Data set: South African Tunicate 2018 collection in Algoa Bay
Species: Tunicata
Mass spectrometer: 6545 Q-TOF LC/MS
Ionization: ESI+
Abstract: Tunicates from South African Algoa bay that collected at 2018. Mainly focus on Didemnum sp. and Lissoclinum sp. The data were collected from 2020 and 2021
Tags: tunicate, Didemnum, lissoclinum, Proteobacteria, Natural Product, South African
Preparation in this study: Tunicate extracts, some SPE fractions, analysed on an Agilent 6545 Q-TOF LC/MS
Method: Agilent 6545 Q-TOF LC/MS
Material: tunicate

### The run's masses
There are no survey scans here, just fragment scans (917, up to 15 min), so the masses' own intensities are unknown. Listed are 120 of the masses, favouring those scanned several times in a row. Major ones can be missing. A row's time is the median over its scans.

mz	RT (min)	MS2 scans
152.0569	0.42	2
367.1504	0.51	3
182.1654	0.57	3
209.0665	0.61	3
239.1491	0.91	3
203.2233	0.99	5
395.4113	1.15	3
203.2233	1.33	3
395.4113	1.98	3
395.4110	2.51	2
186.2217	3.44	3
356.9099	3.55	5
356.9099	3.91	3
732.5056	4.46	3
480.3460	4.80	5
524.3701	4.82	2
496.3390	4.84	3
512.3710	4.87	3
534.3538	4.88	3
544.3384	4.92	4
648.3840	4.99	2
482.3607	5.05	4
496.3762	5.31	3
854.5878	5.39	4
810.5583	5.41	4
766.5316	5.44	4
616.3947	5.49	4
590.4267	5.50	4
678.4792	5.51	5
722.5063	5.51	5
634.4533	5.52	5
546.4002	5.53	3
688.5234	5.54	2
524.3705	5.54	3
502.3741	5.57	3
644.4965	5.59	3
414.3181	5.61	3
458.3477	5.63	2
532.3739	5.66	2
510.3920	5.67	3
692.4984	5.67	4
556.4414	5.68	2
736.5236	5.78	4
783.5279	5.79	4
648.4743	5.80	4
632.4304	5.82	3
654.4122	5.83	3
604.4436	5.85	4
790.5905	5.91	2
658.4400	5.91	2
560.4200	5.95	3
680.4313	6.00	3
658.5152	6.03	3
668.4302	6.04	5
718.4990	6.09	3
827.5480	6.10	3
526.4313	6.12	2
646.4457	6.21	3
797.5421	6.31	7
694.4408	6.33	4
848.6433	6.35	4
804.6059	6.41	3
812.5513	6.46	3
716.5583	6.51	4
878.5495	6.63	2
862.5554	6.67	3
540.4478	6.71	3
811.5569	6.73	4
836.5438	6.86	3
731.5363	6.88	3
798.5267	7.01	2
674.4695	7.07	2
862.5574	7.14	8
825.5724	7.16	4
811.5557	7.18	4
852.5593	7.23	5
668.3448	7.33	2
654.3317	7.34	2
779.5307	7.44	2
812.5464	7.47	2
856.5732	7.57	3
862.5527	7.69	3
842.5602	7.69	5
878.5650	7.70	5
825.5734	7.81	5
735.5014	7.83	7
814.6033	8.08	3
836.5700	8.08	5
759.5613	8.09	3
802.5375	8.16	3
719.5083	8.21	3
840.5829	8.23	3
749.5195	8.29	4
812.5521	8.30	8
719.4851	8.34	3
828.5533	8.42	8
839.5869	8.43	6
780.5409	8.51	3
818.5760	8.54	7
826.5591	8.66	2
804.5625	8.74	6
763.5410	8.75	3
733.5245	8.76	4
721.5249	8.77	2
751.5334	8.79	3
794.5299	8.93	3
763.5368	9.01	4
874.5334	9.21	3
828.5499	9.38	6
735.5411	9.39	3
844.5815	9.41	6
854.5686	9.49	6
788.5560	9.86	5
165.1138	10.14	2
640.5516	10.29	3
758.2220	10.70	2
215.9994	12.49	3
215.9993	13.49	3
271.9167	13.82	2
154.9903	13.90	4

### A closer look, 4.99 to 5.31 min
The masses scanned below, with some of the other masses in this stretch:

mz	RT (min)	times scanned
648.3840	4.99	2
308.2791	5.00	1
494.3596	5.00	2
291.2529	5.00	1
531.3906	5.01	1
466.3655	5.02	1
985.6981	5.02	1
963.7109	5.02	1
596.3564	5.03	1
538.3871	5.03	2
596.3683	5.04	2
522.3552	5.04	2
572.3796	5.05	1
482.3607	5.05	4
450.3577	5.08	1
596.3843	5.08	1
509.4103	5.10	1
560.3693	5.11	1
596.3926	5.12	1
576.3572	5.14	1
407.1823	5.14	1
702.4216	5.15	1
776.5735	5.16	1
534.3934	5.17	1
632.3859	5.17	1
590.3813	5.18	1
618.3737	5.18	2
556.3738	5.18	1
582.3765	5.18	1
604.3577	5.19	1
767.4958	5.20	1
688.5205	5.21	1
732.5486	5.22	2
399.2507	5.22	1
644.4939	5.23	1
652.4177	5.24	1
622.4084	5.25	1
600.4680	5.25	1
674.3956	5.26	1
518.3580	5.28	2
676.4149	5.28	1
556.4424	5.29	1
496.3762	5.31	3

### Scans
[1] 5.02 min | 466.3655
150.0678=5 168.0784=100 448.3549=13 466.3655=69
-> Tentative composition C24H53NO5P+. (p = 0.73).
Peak formulas, by exact mass: 466.3655 = C24H53NO5P+ (precursor); 448.3549 = C24H51NO4P+ (loss of H2O); 168.0784 = C5H15NO3P+

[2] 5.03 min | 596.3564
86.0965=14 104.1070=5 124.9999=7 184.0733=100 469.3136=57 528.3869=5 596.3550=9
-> Tentative composition C28H55NO10P+. (p = 0.65). Class: Glycerophospholipids.
Peak formulas, by exact mass: 596.3550 = C28H55NO10P+ (precursor); 124.9999 = C2H6O4P+; 104.1070 = C5H14NO+; 86.0965 = C5H12N+

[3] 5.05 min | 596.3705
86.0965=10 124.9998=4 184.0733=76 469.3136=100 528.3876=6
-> [M+H]+ of LPC 24:6, C32H54NO7P (rule-based lipid annotation).
Peak formulas, by exact mass: 124.9998 = C2H6O4P+; 86.0965 = C5H12N+

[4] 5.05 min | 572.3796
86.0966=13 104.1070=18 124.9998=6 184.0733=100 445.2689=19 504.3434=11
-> Fragments with one fitting formula: 104.1070 C5H14NO+, 86.0966 C5H12N+.

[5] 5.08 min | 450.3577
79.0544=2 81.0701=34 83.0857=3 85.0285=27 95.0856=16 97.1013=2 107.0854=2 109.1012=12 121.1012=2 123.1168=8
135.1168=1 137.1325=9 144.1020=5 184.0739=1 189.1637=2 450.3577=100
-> The ion is C27H48NO4+. (p = 1.00).
Peak formulas, by exact mass: 450.3577 = C27H48NO4+ (precursor); 189.1637 = C14H21+; 144.1020 = C7H14NO2+; 137.1325 = C10H17+; 135.1168 = C10H15+; 123.1168 = C9H15+; 121.1012 = C9H13+; 109.1012 = C8H13+; 107.0854 = C8H11+; 97.1013 = C7H13+; 95.0856 = C7H11+; 85.0285 = C4H5O2+; 83.0857 = C6H11+; 81.0701 = C6H9+; 79.0544 = C6H7+

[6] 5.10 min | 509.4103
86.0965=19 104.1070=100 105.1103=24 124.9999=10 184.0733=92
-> Fragments with one fitting formula: 104.1070 C5H14NO+, 86.0965 C5H12N+.

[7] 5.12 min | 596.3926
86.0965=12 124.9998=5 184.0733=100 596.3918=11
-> A weak lead: PC 21:0;O, C29H58NO9P, [M+H]+. (p = 0.57).
Peak formulas, by exact mass: 596.3918 = C29H59NO9P+ (precursor); 124.9998 = C2H6O4P+; 86.0965 = C5H12N+

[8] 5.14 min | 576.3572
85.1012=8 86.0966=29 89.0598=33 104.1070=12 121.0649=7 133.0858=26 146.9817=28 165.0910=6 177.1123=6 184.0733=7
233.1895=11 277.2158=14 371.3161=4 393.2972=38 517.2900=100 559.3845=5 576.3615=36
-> Fragments with one fitting formula: 121.0649 C8H9O+, 104.1070 C5H14NO+, 89.0598 C4H9O2+, 86.0966 C5H12N+, 85.1012 C6H13+.

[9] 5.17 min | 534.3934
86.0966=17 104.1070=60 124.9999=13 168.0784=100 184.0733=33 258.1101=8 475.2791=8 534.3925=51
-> The ion is C28H57NO6P+. (p = 0.99).
Peak formulas, by exact mass: 534.3925 = C28H57NO6P+ (precursor); 258.1101 = C8H21NO6P+; 168.0784 = C5H15NO3P+; 124.9999 = C2H6O4P+; 104.1070 = C5H14NO+; 86.0966 = C5H12N+

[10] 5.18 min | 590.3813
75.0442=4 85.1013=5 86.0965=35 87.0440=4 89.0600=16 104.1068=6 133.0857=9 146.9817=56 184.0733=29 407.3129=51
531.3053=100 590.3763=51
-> A weak lead: LPC 20:0;O or its isomer PC O-20:0;O, C28H58NO8P, [M+Na]+. (p = 0.79).
Peak formulas, by exact mass: 590.3763 = C28H58NNaO8P+ (precursor); 531.3053 = C25H49NaO8P+ (loss of C3H9N); 407.3129 = C23H44NaO4+; 146.9817 = C2H5NaO4P+; 104.1068 = C5H14NO+; 87.0440 = C4H7O2+; 86.0965 = C5H12N+; 85.1013 = C6H13+; 75.0442 = C3H7O2+

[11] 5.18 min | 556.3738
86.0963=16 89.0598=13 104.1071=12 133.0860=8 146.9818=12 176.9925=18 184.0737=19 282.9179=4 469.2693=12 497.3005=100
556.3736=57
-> Probably LPC O-20:2, C28H56NO6P, as [M+Na]+. (p = 0.75).
Peak formulas, by exact mass: 556.3736 = C28H56NNaO6P+ (precursor); 497.3005 = C25H47NaO6P+ (loss of C3H9N); 469.2693 = C23H43NaO6P+ (loss of C5H13N); 176.9925 = C3H7NaO5P+; 146.9818 = C2H5NaO4P+; 104.1071 = C5H14NO+; 86.0963 = C5H12N+

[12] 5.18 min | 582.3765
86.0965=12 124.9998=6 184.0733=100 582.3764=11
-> The ion is C28H57NO9P+. (p = 0.96).
Peak formulas, by exact mass: 582.3764 = C28H57NO9P+ (precursor); 124.9998 = C2H6O4P+; 86.0965 = C5H12N+

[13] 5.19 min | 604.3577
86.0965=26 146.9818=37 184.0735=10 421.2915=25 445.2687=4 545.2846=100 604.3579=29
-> A weak lead: PC 20:0;O, C28H56NO9P, [M+Na]+. (p = 0.62).
Peak formulas, by exact mass: 604.3579 = C28H56NNaO9P+ (precursor); 545.2846 = C25H47NaO9P+ (loss of C3H9N); 445.2687 = C21H43NaO6P+; 421.2915 = C23H42NaO5+; 146.9818 = C2H5NaO4P+; 86.0965 = C5H12N+

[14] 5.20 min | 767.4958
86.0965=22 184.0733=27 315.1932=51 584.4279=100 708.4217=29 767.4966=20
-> A weak lead: SM 36:7;O5, C41H71N2O9P, [M+H]+. (p = 0.65).
Peak formulas, by exact mass: 767.4966 = C41H72N2O9P+ (precursor); 708.4217 = C38H63NO9P+ (loss of C3H9N); 584.4279 = C29H63NO8P+; 86.0965 = C5H12N+

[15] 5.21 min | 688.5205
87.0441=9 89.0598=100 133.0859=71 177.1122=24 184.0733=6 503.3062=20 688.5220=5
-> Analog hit: Polidocanol | CCCCCCCCCCCCOCCOCCOCCOCCOCCOCCOCCOCCOCCO | [M+NH4]+ | delta +88.0524 | +C4H8O2. So [M+NH4]+ of C34H70O12. The link is tentative.
Peak formulas, by exact mass: 688.5220 = C34H74NO12+ (precursor); 503.3062 = C22H47O12+; 177.1122 = C8H17O4+; 133.0859 = C6H13O3+; 89.0598 = C4H9O2+; 87.0441 = C4H7O2+

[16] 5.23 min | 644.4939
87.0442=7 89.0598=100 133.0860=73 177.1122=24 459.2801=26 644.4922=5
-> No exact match. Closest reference: Polidocanol, CCCCCCCCCCCCOCCOCCOCCOCCOCCOCCOCCOCCOCCO ([M+NH4]+ 600.4681), shifted by +44.0262 (+C2H4O). Likely C32H66O11, observed as [M+NH4]+. The formula is firmer than the structure.
Peak formulas, by exact mass: 644.4922 = C32H70NO11+ (precursor); 459.2801 = C20H43O11+; 177.1122 = C8H17O4+; 133.0860 = C6H13O3+; 89.0598 = C4H9O2+; 87.0442 = C4H7O2+

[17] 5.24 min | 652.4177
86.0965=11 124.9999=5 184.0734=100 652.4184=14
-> The ion is C32H63NO10P+. (p = 0.99).
Peak formulas, by exact mass: 652.4184 = C32H63NO10P+ (precursor); 124.9999 = C2H6O4P+; 86.0965 = C5H12N+

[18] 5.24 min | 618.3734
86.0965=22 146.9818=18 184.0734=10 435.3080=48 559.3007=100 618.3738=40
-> Elutes with scan 7, and together they fit one molecule, C29H58NO9P, as [M+H]+ there and [M+Na]+ here. So this ion is probably C29H58NNaO9P+.
Peak formulas, by exact mass: 618.3738 = C29H58NNaO9P+ (precursor); 559.3007 = C26H49NaO9P+ (loss of C3H9N); 435.3080 = C24H44NaO5+; 146.9818 = C2H5NaO4P+; 86.0965 = C5H12N+

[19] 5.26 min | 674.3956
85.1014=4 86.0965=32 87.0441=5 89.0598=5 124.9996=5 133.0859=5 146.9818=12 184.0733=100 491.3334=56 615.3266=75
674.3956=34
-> Fragments with one fitting formula: 133.0859 C6H13O3+, 87.0441 C4H7O2+, 86.0965 C5H12N+.

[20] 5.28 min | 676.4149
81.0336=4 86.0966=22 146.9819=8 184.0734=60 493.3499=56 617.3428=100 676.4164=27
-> Precursor loses C3H9N to 617.3428. Fragments with one fitting formula: 86.0966 C5H12N+. Candidate ion formulas, none certain: C32H64NNaO10P+, score 0.34; C34H59N3NaO9+, score 0.15.

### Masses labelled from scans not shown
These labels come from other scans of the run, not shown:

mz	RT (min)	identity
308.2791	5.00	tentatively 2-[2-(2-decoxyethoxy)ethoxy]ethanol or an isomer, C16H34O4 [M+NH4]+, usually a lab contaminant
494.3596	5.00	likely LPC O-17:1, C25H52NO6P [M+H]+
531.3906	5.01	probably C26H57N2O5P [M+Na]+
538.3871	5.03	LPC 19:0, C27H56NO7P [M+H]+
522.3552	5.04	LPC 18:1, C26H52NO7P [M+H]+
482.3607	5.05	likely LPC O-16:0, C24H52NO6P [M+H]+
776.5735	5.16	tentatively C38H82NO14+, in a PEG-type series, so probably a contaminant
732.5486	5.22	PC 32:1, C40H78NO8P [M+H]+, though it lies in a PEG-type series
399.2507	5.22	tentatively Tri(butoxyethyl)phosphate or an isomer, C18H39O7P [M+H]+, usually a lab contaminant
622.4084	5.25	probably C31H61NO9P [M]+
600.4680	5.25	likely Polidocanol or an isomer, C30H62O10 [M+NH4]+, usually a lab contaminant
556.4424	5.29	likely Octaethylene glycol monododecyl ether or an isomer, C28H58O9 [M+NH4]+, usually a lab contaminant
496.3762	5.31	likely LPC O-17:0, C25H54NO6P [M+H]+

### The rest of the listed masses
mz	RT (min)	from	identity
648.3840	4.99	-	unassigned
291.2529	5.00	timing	probably [M+H]+ of the molecule that gives 308.2791 (tentatively 2-[2-(2-decoxyethoxy)ethoxy]ethanol or an isomer), usually a lab contaminant
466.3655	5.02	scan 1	tentatively C24H53NO5P+
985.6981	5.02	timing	probably [2M+Na]+ of the molecule that gives 482.3607 (likely LPC O-16:0)
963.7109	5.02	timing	probably [2M+H]+ of the molecule that gives 482.3607 (likely LPC O-16:0)
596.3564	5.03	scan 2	tentatively C28H55NO10P+
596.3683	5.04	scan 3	LPC 24:6, C32H54NO7P [M+H]+
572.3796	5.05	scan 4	unassigned
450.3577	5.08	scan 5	C27H48NO4+
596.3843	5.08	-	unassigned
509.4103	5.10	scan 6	unassigned
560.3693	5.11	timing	probably [M+Na]+ of the molecule that gives 538.3871 (LPC 19:0)
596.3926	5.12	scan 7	tentatively PC 21:0;O, C29H58NO9P [M+H]+
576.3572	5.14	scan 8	unassigned
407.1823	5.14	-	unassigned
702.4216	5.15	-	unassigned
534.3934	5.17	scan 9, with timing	probably [M+H]+ of the molecule that gives 556.3738 (likely LPC O-20:2)
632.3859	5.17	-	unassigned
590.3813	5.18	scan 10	tentatively LPC 20:0;O or its isomer PC O-20:0;O, C28H58NO8P [M+Na]+
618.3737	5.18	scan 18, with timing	probably [M+Na]+ of the molecule that gives 596.3926 (tentatively PC 21:0;O)
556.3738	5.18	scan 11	likely LPC O-20:2, C28H56NO6P [M+Na]+
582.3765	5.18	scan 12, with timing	probably [M+H]+ of the molecule that gives 604.3577 (tentatively PC 20:0;O)
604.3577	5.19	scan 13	tentatively PC 20:0;O, C28H56NO9P [M+Na]+
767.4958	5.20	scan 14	tentatively SM 36:7;O5, C41H71N2O9P [M+H]+
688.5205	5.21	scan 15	probably C34H70O12 [M+NH4]+, in a PEG-type series, so probably a contaminant
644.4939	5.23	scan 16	probably C32H66O11 [M+NH4]+, in a PEG-type series, so probably a contaminant
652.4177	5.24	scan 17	C32H63NO10P+
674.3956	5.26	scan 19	unassigned
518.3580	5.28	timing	probably [M+Na]+ of the molecule that gives 496.3762 (likely LPC O-17:0)
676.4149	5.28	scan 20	unassigned

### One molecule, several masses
- At 5.00 min, 2 masses probably come from one molecule, tentatively 2-[2-(2-decoxyethoxy)ethoxy]ethanol or an isomer (C16H34O4), usually a lab contaminant: 308.2791 [M+NH4]+ and 291.2529 [M+H]+.
- At 5.03 min, 2 masses probably come from one molecule, LPC 19:0 (C27H56NO7P): 538.3871 [M+H]+ and 560.3693 [M+Na]+.
- At 5.05 min, 3 masses probably come from one molecule, likely LPC O-16:0 (C24H52NO6P): 482.3607 [M+H]+, 963.7109 [2M+H]+ and 985.6981 [2M+Na]+.
- At 5.12 min, 2 masses probably come from one molecule, tentatively PC 21:0;O (C29H58NO9P): 596.3926 [M+H]+ and 618.3737 [M+Na]+.
- At 5.18 min, 2 masses probably come from one molecule, likely LPC O-20:2 (C28H56NO6P): 556.3738 [M+Na]+ and 534.3934 [M+H]+.
- At 5.19 min, 2 masses probably come from one molecule, tentatively PC 20:0;O (C28H56NO9P): 604.3577 [M+Na]+ and 582.3765 [M+H]+.
- At 5.31 min, 2 masses probably come from one molecule, likely LPC O-17:0 (C25H54NO6P): 496.3762 [M+H]+ and 518.3580 [M+Na]+.